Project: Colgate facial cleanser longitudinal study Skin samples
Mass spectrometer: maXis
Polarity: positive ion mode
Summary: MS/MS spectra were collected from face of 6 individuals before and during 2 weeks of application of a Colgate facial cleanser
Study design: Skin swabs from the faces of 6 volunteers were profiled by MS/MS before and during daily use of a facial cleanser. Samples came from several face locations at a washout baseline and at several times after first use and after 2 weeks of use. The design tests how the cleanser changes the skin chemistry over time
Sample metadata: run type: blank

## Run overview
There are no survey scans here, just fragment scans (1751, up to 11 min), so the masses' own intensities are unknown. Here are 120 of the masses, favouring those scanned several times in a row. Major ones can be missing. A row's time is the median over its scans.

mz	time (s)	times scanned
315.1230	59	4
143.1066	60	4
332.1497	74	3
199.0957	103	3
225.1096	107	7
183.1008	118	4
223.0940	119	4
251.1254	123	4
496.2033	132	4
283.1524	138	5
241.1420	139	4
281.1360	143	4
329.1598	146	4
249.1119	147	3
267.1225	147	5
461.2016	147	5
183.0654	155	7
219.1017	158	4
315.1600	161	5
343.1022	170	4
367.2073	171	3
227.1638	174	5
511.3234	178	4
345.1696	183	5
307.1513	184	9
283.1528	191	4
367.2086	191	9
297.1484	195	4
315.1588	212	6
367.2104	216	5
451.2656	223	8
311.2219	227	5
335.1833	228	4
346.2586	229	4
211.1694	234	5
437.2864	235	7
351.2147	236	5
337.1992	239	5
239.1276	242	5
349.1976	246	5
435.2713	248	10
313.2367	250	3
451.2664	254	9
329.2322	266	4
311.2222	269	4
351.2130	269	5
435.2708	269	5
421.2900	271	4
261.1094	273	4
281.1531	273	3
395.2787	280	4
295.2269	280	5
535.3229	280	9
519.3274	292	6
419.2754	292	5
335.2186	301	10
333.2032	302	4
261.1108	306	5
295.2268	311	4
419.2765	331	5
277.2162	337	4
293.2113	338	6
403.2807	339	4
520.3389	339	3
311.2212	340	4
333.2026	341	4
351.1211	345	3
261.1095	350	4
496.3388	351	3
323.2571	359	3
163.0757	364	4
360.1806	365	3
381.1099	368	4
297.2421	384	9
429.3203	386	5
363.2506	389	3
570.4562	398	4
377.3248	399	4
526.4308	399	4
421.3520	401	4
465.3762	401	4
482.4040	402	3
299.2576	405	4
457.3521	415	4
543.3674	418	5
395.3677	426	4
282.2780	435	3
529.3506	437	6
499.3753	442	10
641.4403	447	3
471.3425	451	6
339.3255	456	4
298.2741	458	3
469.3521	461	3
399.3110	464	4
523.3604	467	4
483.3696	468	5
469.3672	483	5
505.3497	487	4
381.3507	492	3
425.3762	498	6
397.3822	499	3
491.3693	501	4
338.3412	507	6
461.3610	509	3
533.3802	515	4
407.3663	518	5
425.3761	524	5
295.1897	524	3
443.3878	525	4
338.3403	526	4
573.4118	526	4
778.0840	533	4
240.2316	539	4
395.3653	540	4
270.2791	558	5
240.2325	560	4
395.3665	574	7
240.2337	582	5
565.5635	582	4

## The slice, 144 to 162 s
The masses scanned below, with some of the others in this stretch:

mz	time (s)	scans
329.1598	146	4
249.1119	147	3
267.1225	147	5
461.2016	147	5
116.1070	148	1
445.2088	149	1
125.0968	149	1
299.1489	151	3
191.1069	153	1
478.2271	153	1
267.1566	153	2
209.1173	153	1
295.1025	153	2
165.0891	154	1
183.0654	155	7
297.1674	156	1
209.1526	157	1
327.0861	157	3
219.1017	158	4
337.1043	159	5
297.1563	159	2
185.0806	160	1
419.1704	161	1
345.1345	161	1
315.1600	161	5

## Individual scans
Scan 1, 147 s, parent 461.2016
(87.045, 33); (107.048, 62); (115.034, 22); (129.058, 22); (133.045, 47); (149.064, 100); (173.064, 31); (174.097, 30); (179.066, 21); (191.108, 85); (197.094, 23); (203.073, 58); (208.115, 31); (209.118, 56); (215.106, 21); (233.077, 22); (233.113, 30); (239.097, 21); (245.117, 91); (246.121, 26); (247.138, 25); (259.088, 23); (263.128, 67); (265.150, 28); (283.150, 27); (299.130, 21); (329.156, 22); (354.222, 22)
Ion formula C21H33O11+; adduct and structure open. Much of the strong signal is not assigned to this ion.

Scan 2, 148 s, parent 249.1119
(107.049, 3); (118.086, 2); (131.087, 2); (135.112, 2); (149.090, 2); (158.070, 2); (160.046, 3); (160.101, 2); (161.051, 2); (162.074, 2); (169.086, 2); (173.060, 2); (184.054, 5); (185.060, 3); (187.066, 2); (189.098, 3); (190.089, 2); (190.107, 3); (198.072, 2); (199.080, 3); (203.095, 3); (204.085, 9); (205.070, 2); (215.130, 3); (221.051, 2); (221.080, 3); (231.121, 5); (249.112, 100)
Ion formula probably C14H17O4+. This scan alone may not settle the call.

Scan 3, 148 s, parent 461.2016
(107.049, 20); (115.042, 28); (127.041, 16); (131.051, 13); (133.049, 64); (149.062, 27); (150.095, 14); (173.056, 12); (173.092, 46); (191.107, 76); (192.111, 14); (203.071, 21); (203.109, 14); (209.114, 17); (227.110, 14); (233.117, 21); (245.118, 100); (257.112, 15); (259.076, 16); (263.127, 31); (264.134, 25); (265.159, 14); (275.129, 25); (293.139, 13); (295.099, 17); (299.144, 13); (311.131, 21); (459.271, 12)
[M+H]+ of C21H32O11; a weak lead is CC(CCc1ccc(O)cc1)OC1OC(COC2OCC(O)(CO)C2O)C(O)C(O)C1O or something close to it. Confidence 0.57.
Peak formulas, by exact mass: 107.049 C7H7O+; 133.049 C5H9O4+; 191.107 C12H15O2+; 203.071 C12H11O3+; 227.110 C8H19O7+; 233.117 C14H17O3+; 245.118 C15H17O3+; 263.127 C15H19O4+ loss of C6H14O7; 265.159 C19H21O+; 293.139 C16H21O5+ loss of C5H12O6; 311.131 C12H23O9+ loss of C9H10O2

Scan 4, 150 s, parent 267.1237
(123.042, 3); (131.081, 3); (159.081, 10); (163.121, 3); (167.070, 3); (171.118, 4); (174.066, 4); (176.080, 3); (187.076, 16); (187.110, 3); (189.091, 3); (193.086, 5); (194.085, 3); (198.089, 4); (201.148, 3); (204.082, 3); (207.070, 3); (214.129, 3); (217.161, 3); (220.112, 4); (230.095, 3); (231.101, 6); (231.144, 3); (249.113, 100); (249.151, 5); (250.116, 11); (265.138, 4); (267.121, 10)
Likely formula C14H18O5 ([M+H]+, ion C14H19O5+). Confidence 0.92.
Peak formulas, by exact mass: 159.081 C11H11O+ loss of C3H8O4; 171.118 C13H15+ loss of CH4O5; 187.076 C12H11O2+; 193.086 C11H13O3+ loss of C3H6O2; 231.101 C14H15O3+ loss of 2 H2O; 249.113 C14H17O4+ loss of H2O; 267.121 precursor

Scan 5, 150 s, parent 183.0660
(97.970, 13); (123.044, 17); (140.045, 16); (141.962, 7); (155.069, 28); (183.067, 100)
[M+H]+ of C9H10O4; a weak lead is Syringaldehyde, COc1cc(C=O)cc(OC)c1O or something close to it. Confidence 0.59.
Chance of each structure for C9H10O4 [M+H]+: Syringaldehyde, COc1cc(C=O)cc(OC)c1O (0.28); something else (0.72)
Peak formulas, by exact mass: 123.044 C7H7O2+ loss of C2H4O2; 155.069 C8H11O3+ loss of CO; 183.067 precursor

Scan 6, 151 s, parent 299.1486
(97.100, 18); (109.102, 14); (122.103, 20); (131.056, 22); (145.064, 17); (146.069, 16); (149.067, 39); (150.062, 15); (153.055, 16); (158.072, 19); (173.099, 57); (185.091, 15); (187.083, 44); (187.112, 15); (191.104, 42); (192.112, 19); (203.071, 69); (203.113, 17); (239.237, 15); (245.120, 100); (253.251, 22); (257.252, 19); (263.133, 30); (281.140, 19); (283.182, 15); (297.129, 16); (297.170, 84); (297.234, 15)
Ion formula probably C15H23O6+. This scan alone may not settle the call. Much of the strong signal is not assigned to this ion.

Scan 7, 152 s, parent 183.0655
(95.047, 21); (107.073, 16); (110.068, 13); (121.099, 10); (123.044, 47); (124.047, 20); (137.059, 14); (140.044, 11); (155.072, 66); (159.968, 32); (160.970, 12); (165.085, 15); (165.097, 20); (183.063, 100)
Mass differences fit C2H4O2 to 123.044.

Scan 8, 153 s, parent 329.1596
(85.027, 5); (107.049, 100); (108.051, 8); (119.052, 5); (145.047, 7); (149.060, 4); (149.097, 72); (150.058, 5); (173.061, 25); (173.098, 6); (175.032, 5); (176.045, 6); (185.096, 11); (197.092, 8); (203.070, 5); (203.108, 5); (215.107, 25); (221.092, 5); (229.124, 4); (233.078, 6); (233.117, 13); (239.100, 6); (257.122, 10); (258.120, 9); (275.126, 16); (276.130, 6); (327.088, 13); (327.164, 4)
[M+H]+ of C16H24O7; a weak lead is Rhododendrin, CC(CCc1ccc(O)cc1)OC1OC(CO)C(O)C(O)C1O or something close to it. Confidence 0.50.
Chance of each structure for C16H24O7 [M+H]+: Rhododendrin, CC(CCc1ccc(O)cc1)OC1OC(CO)C(O)C(O)C1O (0.38); CC(O)CCc1ccc(OC2OC(CO)C(O)C(O)C2O)cc1 (0.05); something else (0.57)
Peak formulas, by exact mass: 85.027 C4H5O2+; 107.049 C7H7O+; 149.060 C9H9O2+ loss of C7H16O5; 149.097 C10H13O+ loss of C6H12O6; 173.061 C11H9O2+; 185.096 C13H13O+; 203.108 C13H15O2+; 215.107 C14H15O2+; 233.117 C14H17O3+; 275.126 C16H19O4+ loss of 3 H2O

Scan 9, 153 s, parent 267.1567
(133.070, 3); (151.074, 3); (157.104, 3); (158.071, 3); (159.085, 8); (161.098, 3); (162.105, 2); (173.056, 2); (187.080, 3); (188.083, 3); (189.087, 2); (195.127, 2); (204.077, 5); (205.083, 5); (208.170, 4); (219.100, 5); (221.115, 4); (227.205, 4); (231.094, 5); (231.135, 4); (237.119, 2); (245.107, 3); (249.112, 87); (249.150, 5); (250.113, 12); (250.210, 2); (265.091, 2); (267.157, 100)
Ion formula probably C15H23O4+. This scan alone may not settle the call.

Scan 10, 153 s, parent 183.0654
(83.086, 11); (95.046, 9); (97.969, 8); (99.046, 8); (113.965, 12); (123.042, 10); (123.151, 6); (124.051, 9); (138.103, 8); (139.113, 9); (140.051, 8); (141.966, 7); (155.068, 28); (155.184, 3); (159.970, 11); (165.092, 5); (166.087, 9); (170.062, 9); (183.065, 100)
Ion formula C9H11O4+; adduct and structure open.

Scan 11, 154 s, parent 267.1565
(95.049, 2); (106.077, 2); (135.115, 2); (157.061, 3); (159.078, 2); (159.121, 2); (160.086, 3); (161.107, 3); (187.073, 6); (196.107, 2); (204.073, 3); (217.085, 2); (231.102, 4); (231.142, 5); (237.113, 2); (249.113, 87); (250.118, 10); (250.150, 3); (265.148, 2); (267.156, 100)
Ion formula probably C15H23O4+. This scan alone may not settle the call.

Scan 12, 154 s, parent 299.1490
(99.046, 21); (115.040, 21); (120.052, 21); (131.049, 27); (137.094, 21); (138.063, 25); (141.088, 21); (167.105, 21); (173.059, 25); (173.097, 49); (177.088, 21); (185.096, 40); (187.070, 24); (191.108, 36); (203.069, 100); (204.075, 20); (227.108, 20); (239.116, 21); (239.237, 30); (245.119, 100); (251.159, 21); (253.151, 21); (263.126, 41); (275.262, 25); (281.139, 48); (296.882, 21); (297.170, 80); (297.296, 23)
Ion formula probably C15H23O6+. Much of the strong signal is not assigned to this ion.

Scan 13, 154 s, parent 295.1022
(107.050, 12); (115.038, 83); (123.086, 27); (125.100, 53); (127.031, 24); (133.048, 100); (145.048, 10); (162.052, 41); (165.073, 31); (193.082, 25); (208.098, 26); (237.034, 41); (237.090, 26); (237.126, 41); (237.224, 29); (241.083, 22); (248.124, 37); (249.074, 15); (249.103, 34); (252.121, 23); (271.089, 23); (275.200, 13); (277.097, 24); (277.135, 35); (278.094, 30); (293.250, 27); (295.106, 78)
Mass differences fit C6H12O6 to 115.038. Small ions: 115.038 C5H7O3+.

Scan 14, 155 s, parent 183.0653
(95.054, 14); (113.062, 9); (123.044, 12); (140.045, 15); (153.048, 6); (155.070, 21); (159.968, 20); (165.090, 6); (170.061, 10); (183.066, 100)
[M+H]+ of C9H10O4; a weak lead is Syringaldehyde, COc1cc(C=O)cc(OC)c1O or something close to it.

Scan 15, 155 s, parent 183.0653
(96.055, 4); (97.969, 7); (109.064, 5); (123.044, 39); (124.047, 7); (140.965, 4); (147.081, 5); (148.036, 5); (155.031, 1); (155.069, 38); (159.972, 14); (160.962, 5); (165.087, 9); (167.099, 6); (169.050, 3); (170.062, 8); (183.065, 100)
Likely formula C9H10O4 ([M+H]+, ion C9H11O4+). Confidence 0.95.
Chance of each structure for C9H10O4 [M+H]+: Syringaldehyde, COc1cc(C=O)cc(OC)c1O (0.12); COC(=O)C12C=CC(C=CC1)OO2 (0.03); something else (0.85)
Peak formulas, by exact mass: 109.064 C7H9O+ loss of C2H2O3; 123.044 C7H7O2+ loss of C2H4O2; 155.069 C8H11O3+ loss of CO; 169.050 C8H9O4+ loss of CH2; 183.065 precursor

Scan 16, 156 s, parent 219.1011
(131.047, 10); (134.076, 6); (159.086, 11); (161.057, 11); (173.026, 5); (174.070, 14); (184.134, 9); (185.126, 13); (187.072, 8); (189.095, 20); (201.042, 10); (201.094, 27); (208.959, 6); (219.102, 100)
Ion formula C13H15O3+; adduct and structure open. This scan alone may not settle the call.

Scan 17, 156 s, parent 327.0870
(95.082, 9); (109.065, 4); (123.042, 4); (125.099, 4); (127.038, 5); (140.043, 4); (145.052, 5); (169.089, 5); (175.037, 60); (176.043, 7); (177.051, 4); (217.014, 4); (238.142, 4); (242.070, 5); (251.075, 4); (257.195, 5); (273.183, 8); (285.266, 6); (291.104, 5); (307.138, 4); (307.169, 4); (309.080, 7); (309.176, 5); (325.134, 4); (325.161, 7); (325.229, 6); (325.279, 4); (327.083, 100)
Ion formula probably C18H15O6+. This scan alone may not settle the call.

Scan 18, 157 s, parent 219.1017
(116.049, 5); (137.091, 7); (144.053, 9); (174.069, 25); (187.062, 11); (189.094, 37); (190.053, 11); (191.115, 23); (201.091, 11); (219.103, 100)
Ion formula C13H15O3+; adduct and structure open. This scan alone may not settle the call.

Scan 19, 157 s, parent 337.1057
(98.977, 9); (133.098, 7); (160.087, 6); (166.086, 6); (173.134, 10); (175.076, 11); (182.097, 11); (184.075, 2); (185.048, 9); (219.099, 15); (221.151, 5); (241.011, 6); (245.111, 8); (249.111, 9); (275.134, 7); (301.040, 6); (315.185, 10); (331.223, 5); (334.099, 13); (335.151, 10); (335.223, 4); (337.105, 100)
Ion formula C18H18NaO5+; adduct and structure open. This ion alone may not settle the call.

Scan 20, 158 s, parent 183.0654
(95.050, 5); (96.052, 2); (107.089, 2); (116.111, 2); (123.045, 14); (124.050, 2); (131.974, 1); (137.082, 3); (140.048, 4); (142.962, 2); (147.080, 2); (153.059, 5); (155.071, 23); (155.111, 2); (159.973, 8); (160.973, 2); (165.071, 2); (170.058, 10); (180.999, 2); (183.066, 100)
[M+H]+ of C9H10O4; best candidate, uncertain: Syringaldehyde, COc1cc(C=O)cc(OC)c1O. This scan alone may not settle the call. Confidence 0.66.
Chance of each structure for C9H10O4 [M+H]+: Syringaldehyde, COc1cc(C=O)cc(OC)c1O (0.66); something else (0.34)
Peak formulas, by exact mass: 95.050 C6H7O+ loss of C3H4O3; 123.045 C7H7O2+ loss of C2H4O2; 155.071 C8H11O3+ loss of CO; 183.066 precursor

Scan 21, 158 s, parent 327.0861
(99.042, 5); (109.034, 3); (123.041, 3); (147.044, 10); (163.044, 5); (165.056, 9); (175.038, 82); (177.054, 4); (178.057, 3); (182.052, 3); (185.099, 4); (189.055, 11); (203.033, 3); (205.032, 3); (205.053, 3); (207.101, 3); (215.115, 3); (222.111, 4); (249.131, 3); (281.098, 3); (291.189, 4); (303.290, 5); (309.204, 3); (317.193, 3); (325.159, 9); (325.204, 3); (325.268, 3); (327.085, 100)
Ion formula probably C18H15O6+. Confidence 0.81.
Peak formulas, by exact mass: 147.044 C9H7O2+ loss of C9H8O4; 175.038 C10H7O3+ loss of C8H8O3; 177.054 C10H9O3+ loss of C8H6O3; 189.055 C11H9O3+ loss of C7H6O3; 327.085 precursor

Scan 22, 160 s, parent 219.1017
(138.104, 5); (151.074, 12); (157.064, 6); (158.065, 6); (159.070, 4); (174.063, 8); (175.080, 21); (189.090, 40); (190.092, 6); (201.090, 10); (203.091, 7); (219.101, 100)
Ion formula probably C13H15O3+. Confidence 0.81.
Chance of each structure for C13H14O3 [M+H]+: 4,5-dimethoxytricyclo[6.2.1.02,7]undeca-2,4,6-trien-9-one, COc1cc2c(cc1OC)C1CC2CC1=O (0.10); something else (0.90)
Peak formulas, by exact mass: 151.074 C9H11O2+ loss of C4H4O; 157.064 C11H9O+ loss of C2H6O2; 189.090 C12H13O2+ loss of CH2O; 201.090 C13H13O2+ loss of H2O; 219.101 precursor

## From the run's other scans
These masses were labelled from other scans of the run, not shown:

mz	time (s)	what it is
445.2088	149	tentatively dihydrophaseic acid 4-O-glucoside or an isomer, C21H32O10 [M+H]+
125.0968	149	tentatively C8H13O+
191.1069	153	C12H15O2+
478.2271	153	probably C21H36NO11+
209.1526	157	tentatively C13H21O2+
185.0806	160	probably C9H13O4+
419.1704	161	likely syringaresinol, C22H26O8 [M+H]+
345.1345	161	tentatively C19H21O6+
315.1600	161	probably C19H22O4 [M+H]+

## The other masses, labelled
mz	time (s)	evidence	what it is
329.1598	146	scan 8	tentatively Rhododendrin or an isomer, C16H24O7 [M+H]+
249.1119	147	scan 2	tentatively C14H17O4+
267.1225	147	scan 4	probably C14H18O5 [M+H]+
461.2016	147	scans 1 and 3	tentatively CC(CCc1ccc(O)cc1)OC1OC(COC2OCC(O)(CO)C2O)C(O)C(O)C1O or an isomer, C21H32O11 [M+H]+
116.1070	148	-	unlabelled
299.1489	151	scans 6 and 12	tentatively C15H23O6+ (the spectrum may be mixed)
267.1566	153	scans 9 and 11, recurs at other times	tentatively C15H23O4+ (perhaps background, or a peak's tail)
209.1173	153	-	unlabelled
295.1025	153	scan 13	unlabelled
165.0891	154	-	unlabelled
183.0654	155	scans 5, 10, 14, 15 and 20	tentatively Syringaldehyde or an isomer, C9H10O4 [M+H]+
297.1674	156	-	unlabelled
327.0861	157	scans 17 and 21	tentatively C18H15O6+
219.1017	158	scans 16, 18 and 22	probably C13H15O3+
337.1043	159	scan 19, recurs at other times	probably C18H18NaO5+ (perhaps background, or a peak's tail)
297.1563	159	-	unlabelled